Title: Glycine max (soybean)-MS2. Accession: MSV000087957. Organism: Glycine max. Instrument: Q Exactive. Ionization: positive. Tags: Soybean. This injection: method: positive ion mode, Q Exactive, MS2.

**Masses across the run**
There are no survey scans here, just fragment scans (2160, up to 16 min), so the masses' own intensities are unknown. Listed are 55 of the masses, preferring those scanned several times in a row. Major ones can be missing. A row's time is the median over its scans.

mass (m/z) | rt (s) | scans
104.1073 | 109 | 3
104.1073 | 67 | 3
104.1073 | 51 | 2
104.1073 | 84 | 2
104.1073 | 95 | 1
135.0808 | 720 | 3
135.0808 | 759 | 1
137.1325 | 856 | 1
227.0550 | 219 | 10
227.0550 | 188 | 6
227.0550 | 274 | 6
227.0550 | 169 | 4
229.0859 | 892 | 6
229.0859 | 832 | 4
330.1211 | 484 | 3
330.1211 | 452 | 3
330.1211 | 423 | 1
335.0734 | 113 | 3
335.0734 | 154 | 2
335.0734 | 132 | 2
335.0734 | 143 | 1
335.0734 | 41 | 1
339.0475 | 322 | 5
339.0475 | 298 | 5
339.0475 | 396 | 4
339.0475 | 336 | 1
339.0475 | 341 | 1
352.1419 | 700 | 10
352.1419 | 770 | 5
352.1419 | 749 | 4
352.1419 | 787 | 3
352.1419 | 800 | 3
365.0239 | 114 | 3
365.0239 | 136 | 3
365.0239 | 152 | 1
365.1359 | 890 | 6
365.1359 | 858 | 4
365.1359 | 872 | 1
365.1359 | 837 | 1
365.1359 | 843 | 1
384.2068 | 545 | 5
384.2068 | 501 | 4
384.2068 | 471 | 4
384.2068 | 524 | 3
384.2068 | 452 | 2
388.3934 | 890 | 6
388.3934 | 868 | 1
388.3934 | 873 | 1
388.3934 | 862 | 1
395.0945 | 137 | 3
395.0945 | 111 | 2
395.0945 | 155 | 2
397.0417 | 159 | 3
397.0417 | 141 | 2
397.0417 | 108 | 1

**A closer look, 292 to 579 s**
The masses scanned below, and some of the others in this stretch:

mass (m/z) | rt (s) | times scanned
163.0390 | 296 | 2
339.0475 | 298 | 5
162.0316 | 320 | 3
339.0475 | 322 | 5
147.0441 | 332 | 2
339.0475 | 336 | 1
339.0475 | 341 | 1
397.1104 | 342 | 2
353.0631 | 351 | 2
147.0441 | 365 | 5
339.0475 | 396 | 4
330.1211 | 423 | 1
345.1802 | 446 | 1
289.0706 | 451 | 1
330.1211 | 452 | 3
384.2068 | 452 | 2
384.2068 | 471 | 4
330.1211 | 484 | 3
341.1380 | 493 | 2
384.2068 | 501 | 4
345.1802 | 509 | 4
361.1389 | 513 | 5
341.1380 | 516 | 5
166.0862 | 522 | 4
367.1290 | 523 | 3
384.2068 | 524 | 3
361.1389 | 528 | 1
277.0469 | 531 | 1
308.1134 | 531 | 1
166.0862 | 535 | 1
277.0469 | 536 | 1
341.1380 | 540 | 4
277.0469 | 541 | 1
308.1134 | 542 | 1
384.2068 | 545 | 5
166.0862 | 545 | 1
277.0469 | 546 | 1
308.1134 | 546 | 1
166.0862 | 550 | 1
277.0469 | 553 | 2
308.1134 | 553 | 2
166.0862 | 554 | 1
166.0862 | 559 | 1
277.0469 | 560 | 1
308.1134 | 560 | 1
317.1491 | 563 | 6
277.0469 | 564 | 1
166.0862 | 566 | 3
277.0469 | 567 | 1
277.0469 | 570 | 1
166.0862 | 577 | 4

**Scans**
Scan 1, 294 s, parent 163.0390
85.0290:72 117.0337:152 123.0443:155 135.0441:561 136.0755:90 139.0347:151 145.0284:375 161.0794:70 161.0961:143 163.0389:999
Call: Ion C9H7O3+, likely [M+H]+ of C9H6O3; structure open.
Peak assignments:
163.0389 = C9H7O3+ (precursor)
145.0284 = C9H5O2+ (H2O lost)
135.0441 = C8H7O2+ (CO lost)
117.0337 = C8H5O+ (CH2O2 lost)

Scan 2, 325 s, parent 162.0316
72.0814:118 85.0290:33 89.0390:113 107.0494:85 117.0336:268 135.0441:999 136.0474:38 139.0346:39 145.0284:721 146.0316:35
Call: Likely calcium adduct ion: CaC3H10N2O3+.

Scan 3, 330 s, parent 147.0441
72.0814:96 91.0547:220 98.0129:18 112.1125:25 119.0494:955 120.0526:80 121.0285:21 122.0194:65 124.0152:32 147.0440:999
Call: The ion is C9H7O2+.
Peak assignments:
147.0440 = C9H7O2+ (precursor)
119.0494 = C8H7O+ (CO lost)
91.0547 = C7H7+ (C2O2 lost)

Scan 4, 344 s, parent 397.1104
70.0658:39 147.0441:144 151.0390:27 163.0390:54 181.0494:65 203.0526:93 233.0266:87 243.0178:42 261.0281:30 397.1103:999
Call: Likely calcium adduct ion: CaC16H25N2O5S+.

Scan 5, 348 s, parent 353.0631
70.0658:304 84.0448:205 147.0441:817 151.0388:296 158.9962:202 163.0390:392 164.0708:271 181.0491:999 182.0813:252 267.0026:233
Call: Likely calcium adduct ion: CaC10H19NO10+.

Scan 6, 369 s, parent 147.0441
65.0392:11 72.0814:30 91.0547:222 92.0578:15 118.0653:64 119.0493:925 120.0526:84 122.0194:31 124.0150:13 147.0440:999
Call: The ion is C9H7O2+.
Peak assignments:
147.0440 = C9H7O2+ (precursor)
119.0493 = C8H7O+ (CO lost)
91.0547 = C7H7+ (C2O2 lost)

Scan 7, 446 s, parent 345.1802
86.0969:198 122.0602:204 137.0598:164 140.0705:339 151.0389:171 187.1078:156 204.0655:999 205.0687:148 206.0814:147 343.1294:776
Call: Best ion formula, uncertain: C19H25N2O4+. The call may need more than this one scan.
Peak assignments:
206.0814 = C11H12NO3+
204.0655 = C11H10NO3+
187.1078 = C8H15N2O3+
151.0389 = C8H7O3+
140.0705 = C7H10NO2+
137.0598 = C8H9O2+
122.0602 = C7H8NO+
86.0969 = C5H12N+

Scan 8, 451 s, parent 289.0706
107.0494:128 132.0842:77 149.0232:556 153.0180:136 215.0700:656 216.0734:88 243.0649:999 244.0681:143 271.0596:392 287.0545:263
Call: [M+H]+ of C15H12O6, probably Dihydrokaempferol, O=C1c2c(O)cc(O)cc2OC(c2ccc(O)cc2)C1O. Likely class: Flavonoids.
Candidates for C15H12O6 [M+H]+, with the chance of each:
Dihydrokaempferol, O=C1c2c(O)cc(O)cc2OC(c2ccc(O)cc2)C1O: 71%
not listed: 29%
Peak assignments:
271.0596 = C15H11O5+ (H2O lost)
243.0649 = C14H11O4+ (CH2O2 lost)
215.0700 = C13H11O3+ (C2H2O3 lost)
153.0180 = C7H5O4+
149.0232 = C8H5O3+
107.0494 = C7H7O+

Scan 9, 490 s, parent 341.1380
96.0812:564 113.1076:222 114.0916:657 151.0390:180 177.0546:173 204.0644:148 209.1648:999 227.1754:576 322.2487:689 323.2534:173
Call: Best ion formula, uncertain: C20H21O5+. This scan alone may not settle the call. Much of the strong signal is not assigned to this ion.

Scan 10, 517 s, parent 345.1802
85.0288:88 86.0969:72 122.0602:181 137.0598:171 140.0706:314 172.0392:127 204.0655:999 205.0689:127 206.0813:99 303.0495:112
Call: Best ion formula, uncertain: C19H25N2O4+. The call may need more than this one scan.
Peak assignments:
206.0813 = C11H12NO3+
204.0655 = C11H10NO3+
172.0392 = C10H6NO2+
140.0706 = C7H10NO2+
137.0598 = C8H9O2+
122.0602 = C7H8NO+
86.0969 = C5H12N+
85.0288 = C4H5O2+

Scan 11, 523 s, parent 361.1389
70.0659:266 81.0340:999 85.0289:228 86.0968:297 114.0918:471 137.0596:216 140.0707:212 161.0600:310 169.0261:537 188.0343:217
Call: Best ion formula, uncertain: C18H21N2O6+. The call may need more than this one scan.
Peak assignments:
188.0343 = C10H6NO3+
161.0600 = C10H9O2+
140.0707 = C7H10NO2+
137.0596 = C8H9O2+
114.0918 = C6H12NO+
86.0968 = C5H12N+
85.0289 = C4H5O2+
81.0340 = C5H5O+
70.0659 = C4H8N+

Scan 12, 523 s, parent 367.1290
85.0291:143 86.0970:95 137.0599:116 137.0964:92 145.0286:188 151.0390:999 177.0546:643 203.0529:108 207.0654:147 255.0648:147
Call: Best ion formula, uncertain: C20H19N2O5+.
Peak assignments:
255.0648 = C15H11O4+
207.0654 = C11H11O4+
177.0546 = C10H9O3+
151.0390 = C8H7O3+
145.0286 = C9H5O2+
137.0964 = C9H13O+
137.0599 = C8H9O2+
85.0291 = C4H5O2+

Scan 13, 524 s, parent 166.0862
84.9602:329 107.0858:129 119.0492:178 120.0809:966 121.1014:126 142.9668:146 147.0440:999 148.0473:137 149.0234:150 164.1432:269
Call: Ion C9H12NO2+, likely [M+H]+ of C9H11NO2; structure open. Much of the strong signal is not assigned to this ion.

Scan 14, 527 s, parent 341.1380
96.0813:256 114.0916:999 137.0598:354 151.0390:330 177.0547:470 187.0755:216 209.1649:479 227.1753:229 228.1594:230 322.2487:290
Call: The ion is C20H21O5+. This scan alone may not settle the call. Much of the strong signal is not assigned to this ion.

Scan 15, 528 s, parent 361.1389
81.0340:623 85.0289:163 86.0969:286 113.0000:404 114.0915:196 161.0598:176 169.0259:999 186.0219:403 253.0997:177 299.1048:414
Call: Best ion formula, uncertain: C18H21N2O6+. The call may need more than this one scan.
Peak assignments:
161.0598 = C10H9O2+
114.0915 = C6H12NO+
86.0969 = C5H12N+
85.0289 = C4H5O2+
81.0340 = C5H5O+

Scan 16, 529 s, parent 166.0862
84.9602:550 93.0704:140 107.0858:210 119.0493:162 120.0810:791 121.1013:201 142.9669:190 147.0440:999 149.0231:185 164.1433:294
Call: Ion C9H12NO2+, likely [M+H]+ of C9H11NO2; structure open. Much of the strong signal is not assigned to this ion.

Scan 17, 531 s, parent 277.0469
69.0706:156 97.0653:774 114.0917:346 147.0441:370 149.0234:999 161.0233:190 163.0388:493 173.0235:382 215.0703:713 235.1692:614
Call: Best ion formula, uncertain: C12H14KO5+.
Peak assignments:
163.0388 = C9H7O3+
161.0233 = C9H5O3+
149.0234 = C8H5O3+
147.0441 = C9H7O2+
97.0653 = C6H9O+
69.0706 = C5H9+

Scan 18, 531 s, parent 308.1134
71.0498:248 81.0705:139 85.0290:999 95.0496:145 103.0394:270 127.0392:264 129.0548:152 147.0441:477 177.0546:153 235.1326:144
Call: Best ion formula, uncertain: C15H18NO6+.
Peak assignments:
177.0546 = C10H9O3+
147.0441 = C9H7O2+
129.0548 = C6H9O3+
127.0392 = C6H7O3+
103.0394 = C4H7O3+
95.0496 = C6H7O+
85.0290 = C4H5O2+
81.0705 = C6H9+
71.0498 = C4H7O+

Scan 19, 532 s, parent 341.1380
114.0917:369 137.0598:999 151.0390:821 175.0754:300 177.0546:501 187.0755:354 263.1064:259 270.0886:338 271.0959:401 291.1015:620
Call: Likely pinoresinol, COc1cc(C2OCC3C(c4ccc(O)c(OC)c4)OCC23)ccc1O or a close isomer (C20H22O6, [M+H-H2O]+).
Candidates, with the chance of each:
pinoresinol, COc1cc(C2OCC3C(c4ccc(O)c(OC)c4)OCC23)ccc1O as [M+H-H2O]+: 45%
COc1ccc(C2OCC3C(c4ccc(OC)c(O)c4)OCC23)cc1O as [M+H-H2O]+: 11%
COc1ccc(C2OCC3C(c4ccc(O)c(OC)c4)OCC23)cc1O as [M+H-H2O]+: 9%
C=C1C(=C)C(c2ccc(O)c(OC)c2)OC1c1ccc(O)c(OC)c1 as [M+H]+: 3%
not listed: 32%
Peak assignments:
291.1015 = C19H15O3+
271.0959 = C16H15O4+ (C4H6O lost)
270.0886 = C16H14O4+•
263.1064 = C18H15O2+ (C2H6O3 lost)
187.0755 = C12H11O2+
177.0546 = C10H9O3+
175.0754 = C11H11O2+
151.0390 = C8H7O3+
137.0598 = C8H9O2+

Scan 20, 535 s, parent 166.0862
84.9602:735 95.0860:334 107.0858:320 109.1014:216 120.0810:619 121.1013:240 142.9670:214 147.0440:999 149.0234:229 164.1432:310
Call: Best ion formula, uncertain: C9H12NO2+. Much of the strong signal is not assigned to this ion.

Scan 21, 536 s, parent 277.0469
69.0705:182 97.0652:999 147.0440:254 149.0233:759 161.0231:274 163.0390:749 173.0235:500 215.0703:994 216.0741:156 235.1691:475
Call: Best ion formula, uncertain: C12H14KO5+.
Peak assignments:
163.0390 = C9H7O3+
161.0231 = C9H5O3+
149.0233 = C8H5O3+
147.0440 = C9H7O2+
97.0652 = C6H9O+
69.0705 = C5H9+

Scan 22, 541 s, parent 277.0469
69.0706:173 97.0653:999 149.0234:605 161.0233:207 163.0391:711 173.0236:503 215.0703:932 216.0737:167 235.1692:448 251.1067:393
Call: Best ion formula, uncertain: C12H14KO5+.
Peak assignments:
163.0391 = C9H7O3+
161.0233 = C9H5O3+
149.0234 = C8H5O3+
97.0653 = C6H9O+
69.0706 = C5H9+

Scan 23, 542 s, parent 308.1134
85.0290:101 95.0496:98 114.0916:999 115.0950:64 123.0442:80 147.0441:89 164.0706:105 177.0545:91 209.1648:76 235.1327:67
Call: Best ion formula, uncertain: C15H18NO6+.
Peak assignments:
177.0545 = C10H9O3+
164.0706 = C9H10NO2+
147.0441 = C9H7O2+
123.0442 = C7H7O2+
114.0916 = C6H12NO+
95.0496 = C6H7O+
85.0290 = C4H5O2+

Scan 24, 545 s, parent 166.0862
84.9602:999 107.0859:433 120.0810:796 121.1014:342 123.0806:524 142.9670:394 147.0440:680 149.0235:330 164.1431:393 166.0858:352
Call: The ion is C9H12NO2+.

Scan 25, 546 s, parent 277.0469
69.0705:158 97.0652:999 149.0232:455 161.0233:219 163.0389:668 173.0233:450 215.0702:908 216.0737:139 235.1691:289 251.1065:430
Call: Best ion formula, uncertain: C12H14KO5+.
Peak assignments:
163.0389 = C9H7O3+
161.0233 = C9H5O3+
149.0232 = C8H5O3+
97.0652 = C6H9O+
69.0705 = C5H9+

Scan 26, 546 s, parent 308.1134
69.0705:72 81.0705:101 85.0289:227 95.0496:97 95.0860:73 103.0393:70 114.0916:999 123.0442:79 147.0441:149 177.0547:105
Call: Best ion formula, uncertain: C15H18NO6+.
Peak assignments:
177.0547 = C10H9O3+
147.0441 = C9H7O2+
123.0442 = C7H7O2+
114.0916 = C6H12NO+
103.0393 = C4H7O3+
95.0860 = C7H11+
95.0496 = C6H7O+
85.0289 = C4H5O2+
81.0705 = C6H9+
69.0705 = C5H9+

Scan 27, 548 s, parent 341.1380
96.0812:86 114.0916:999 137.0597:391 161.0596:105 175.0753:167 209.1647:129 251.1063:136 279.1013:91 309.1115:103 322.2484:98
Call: The ion is C20H21O5+. This scan alone may not settle the call. Much of the strong signal is not assigned to this ion.

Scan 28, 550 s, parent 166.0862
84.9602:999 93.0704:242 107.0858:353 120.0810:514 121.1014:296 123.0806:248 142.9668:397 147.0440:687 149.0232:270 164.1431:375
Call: Best ion formula, uncertain: C9H12NO2+. Much of the strong signal is not assigned to this ion.

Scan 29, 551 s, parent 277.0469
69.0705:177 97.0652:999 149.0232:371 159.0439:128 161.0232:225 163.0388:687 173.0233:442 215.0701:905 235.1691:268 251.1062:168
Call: Best ion formula, uncertain: C12H14KO5+.
Peak assignments:
163.0388 = C9H7O3+
161.0232 = C9H5O3+
159.0439 = C10H7O2+
149.0232 = C8H5O3+
97.0652 = C6H9O+
69.0705 = C5H9+

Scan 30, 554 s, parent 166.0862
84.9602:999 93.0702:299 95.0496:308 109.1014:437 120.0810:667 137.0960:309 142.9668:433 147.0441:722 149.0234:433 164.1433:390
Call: The ion is C9H12NO2+.

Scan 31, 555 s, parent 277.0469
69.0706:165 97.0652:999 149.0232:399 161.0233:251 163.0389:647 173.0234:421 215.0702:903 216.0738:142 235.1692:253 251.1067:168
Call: Best ion formula, uncertain: C12H14KO5+.
Peak assignments:
163.0389 = C9H7O3+
161.0233 = C9H5O3+
149.0232 = C8H5O3+
97.0652 = C6H9O+
69.0706 = C5H9+

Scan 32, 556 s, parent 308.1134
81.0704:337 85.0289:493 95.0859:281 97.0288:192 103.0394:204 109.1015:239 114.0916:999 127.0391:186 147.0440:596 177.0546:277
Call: Best ion formula, uncertain: C15H18NO6+. This scan alone may not settle the call.
Peak assignments:
177.0546 = C10H9O3+
147.0440 = C9H7O2+
127.0391 = C6H7O3+
114.0916 = C6H12NO+
109.1015 = C8H13+
103.0394 = C4H7O3+
97.0288 = C5H5O2+
95.0859 = C7H11+
85.0289 = C4H5O2+
81.0704 = C6H9+

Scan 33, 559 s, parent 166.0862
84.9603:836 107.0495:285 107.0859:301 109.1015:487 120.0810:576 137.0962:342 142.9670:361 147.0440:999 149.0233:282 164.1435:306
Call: Best ion formula, uncertain: C9H12NO2+.

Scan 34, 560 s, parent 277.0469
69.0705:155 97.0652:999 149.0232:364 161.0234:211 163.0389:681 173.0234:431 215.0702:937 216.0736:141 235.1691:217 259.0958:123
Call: Best ion formula, uncertain: C12H14KO5+.
Peak assignments:
163.0389 = C9H7O3+
161.0234 = C9H5O3+
149.0232 = C8H5O3+
97.0652 = C6H9O+
69.0705 = C5H9+

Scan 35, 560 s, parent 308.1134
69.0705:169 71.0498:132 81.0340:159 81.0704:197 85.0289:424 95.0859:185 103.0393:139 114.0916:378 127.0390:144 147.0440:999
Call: Best ion formula, uncertain: C15H18NO6+. This scan alone may not settle the call.
Peak assignments:
147.0440 = C9H7O2+
127.0390 = C6H7O3+
114.0916 = C6H12NO+
103.0393 = C4H7O3+
95.0859 = C7H11+
85.0289 = C4H5O2+
81.0704 = C6H9+
81.0340 = C5H5O+
71.0498 = C4H7O+
69.0705 = C5H9+

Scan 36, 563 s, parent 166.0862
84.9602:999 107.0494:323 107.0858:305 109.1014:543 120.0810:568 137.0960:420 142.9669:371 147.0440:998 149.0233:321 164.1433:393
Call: The ion is C9H12NO2+.

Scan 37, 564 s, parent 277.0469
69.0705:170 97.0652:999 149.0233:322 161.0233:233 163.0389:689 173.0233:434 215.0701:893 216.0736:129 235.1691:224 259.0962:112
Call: Best ion formula, uncertain: C12H14KO5+.
Peak assignments:
163.0389 = C9H7O3+
161.0233 = C9H5O3+
149.0233 = C8H5O3+
97.0652 = C6H9O+
69.0705 = C5H9+

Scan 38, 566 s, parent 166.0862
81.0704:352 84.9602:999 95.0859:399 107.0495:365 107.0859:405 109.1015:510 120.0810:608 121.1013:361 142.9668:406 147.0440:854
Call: The ion is C9H12NO2+.
Peak assignments:
120.0810 = C8H10N+ (CH2O2 lost)
107.0859 = C8H11+ (CHNO2 lost)
107.0495 = C7H7O+ (C2H5NO lost)
95.0859 = C7H11+ (C2HNO2 lost)
81.0704 = C6H9+ (C3H3NO2 lost)

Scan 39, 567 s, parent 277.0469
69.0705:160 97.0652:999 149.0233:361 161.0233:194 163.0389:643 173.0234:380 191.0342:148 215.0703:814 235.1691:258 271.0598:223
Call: Best ion formula, uncertain: C12H14KO5+.
Peak assignments:
191.0342 = C10H7O4+
163.0389 = C9H7O3+
161.0233 = C9H5O3+
149.0233 = C8H5O3+
97.0652 = C6H9O+
69.0705 = C5H9+

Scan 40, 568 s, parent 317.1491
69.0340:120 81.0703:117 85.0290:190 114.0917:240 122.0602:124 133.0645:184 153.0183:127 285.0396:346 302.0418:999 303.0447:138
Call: Best ion formula, uncertain: C17H21N2O4+. The call may need more than this one scan.

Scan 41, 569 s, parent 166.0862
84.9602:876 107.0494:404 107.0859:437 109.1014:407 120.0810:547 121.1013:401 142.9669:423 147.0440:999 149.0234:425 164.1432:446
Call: The ion is C9H12NO2+.

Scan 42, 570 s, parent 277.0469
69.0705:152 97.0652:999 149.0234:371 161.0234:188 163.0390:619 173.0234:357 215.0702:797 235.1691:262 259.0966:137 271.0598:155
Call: Best ion formula, uncertain: C12H14KO5+.
Peak assignments:
163.0390 = C9H7O3+
161.0234 = C9H5O3+
149.0234 = C8H5O3+
97.0652 = C6H9O+
69.0705 = C5H9+

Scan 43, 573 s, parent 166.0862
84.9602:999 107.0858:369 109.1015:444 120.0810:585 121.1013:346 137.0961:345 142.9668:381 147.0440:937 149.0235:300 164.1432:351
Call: The ion is C9H12NO2+.

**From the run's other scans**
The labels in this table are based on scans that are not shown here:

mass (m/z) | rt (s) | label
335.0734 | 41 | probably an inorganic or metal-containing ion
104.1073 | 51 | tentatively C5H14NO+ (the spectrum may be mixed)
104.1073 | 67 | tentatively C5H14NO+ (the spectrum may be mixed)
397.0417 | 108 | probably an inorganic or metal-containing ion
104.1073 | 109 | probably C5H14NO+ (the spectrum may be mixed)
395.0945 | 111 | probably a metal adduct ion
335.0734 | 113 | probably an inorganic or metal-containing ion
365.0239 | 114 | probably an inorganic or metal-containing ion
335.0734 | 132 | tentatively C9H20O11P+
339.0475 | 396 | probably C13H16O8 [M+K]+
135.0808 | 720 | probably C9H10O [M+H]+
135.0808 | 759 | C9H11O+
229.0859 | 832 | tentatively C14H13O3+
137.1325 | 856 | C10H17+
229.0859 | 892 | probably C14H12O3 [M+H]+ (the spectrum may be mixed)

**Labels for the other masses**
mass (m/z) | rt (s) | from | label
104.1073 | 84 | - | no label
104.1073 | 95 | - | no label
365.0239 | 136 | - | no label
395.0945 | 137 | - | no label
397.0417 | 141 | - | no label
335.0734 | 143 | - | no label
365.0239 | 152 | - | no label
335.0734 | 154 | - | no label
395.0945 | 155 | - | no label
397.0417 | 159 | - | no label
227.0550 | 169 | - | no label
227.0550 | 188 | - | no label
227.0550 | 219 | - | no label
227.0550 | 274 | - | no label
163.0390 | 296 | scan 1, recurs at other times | probably C9H6O3 [M+H]+ (perhaps background, or a peak's tail)
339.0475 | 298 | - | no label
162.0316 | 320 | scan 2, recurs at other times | probably a calcium adduct ion (perhaps background, or a peak's tail)
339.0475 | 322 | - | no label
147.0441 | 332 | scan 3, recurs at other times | C9H7O2+ (perhaps background, or a peak's tail)
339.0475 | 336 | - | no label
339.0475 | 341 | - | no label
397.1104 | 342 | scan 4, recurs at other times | probably a calcium adduct ion (perhaps background, or a peak's tail)
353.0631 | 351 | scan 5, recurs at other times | probably a calcium adduct ion (perhaps background, or a peak's tail)
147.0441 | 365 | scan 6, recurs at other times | C9H7O2+ (perhaps background, or a peak's tail)
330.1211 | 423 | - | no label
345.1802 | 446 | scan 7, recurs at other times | tentatively C19H25N2O4+ (perhaps background, or a peak's tail)
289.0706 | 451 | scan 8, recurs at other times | likely Dihydrokaempferol, C15H12O6 [M+H]+ (perhaps background, or a peak's tail)
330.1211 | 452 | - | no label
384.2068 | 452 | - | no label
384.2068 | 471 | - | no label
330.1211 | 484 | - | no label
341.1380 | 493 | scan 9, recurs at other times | tentatively C20H21O5+ (the spectrum may be mixed) (perhaps background, or a peak's tail)
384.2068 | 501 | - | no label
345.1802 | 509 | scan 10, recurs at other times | tentatively C19H25N2O4+ (perhaps background, or a peak's tail)
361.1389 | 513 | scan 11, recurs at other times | tentatively C18H21N2O6+ (perhaps background, or a peak's tail)
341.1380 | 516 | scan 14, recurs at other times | probably C20H21O5+ (the spectrum may be mixed) (perhaps background, or a peak's tail)
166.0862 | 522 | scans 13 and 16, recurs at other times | probably C9H11NO2 [M+H]+ (the spectrum may be mixed) (perhaps background, or a peak's tail)
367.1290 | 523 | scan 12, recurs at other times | tentatively C20H19N2O5+ (perhaps background, or a peak's tail)
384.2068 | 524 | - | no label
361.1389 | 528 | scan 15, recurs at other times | tentatively C18H21N2O6+ (perhaps background, or a peak's tail)
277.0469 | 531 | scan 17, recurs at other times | tentatively C12H14KO5+ (perhaps background, or a peak's tail)
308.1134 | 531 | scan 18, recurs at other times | tentatively C15H18NO6+ (perhaps background, or a peak's tail)
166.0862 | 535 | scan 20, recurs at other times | tentatively C9H12NO2+ (the spectrum may be mixed) (perhaps background, or a peak's tail)
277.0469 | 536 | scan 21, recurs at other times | tentatively C12H14KO5+ (perhaps background, or a peak's tail)
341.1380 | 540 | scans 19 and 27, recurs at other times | likely pinoresinol or an isomer, C20H22O6 [M+H-H2O]+ (perhaps background, or a peak's tail)
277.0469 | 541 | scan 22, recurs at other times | tentatively C12H14KO5+ (perhaps background, or a peak's tail)
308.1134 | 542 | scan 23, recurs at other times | tentatively C15H18NO6+ (perhaps background, or a peak's tail)
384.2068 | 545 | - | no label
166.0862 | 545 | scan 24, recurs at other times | probably C9H12NO2+ (perhaps background, or a peak's tail)
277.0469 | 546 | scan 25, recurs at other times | tentatively C12H14KO5+ (perhaps background, or a peak's tail)
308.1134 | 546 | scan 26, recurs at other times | tentatively C15H18NO6+ (perhaps background, or a peak's tail)
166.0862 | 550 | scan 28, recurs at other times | tentatively C9H12NO2+ (the spectrum may be mixed) (perhaps background, or a peak's tail)
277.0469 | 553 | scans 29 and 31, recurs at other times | tentatively C12H14KO5+ (perhaps background, or a peak's tail)
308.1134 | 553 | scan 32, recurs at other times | tentatively C15H18NO6+ (perhaps background, or a peak's tail)
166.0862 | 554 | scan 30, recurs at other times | probably C9H12NO2+ (perhaps background, or a peak's tail)
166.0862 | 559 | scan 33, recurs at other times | tentatively C9H12NO2+ (perhaps background, or a peak's tail)
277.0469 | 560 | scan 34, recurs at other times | tentatively C12H14KO5+ (perhaps background, or a peak's tail)
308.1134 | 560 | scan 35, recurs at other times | tentatively C15H18NO6+ (perhaps background, or a peak's tail)
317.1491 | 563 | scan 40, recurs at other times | tentatively C17H21N2O4+ (perhaps background, or a peak's tail)
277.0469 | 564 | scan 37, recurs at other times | tentatively C12H14KO5+ (perhaps background, or a peak's tail)
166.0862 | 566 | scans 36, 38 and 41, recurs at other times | probably C9H12NO2+ (perhaps background, or a peak's tail)
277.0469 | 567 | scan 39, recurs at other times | tentatively C12H14KO5+ (perhaps background, or a peak's tail)
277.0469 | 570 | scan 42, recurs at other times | tentatively C12H14KO5+ (perhaps background, or a peak's tail)
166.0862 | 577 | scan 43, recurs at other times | probably C9H12NO2+ (perhaps background, or a peak's tail)
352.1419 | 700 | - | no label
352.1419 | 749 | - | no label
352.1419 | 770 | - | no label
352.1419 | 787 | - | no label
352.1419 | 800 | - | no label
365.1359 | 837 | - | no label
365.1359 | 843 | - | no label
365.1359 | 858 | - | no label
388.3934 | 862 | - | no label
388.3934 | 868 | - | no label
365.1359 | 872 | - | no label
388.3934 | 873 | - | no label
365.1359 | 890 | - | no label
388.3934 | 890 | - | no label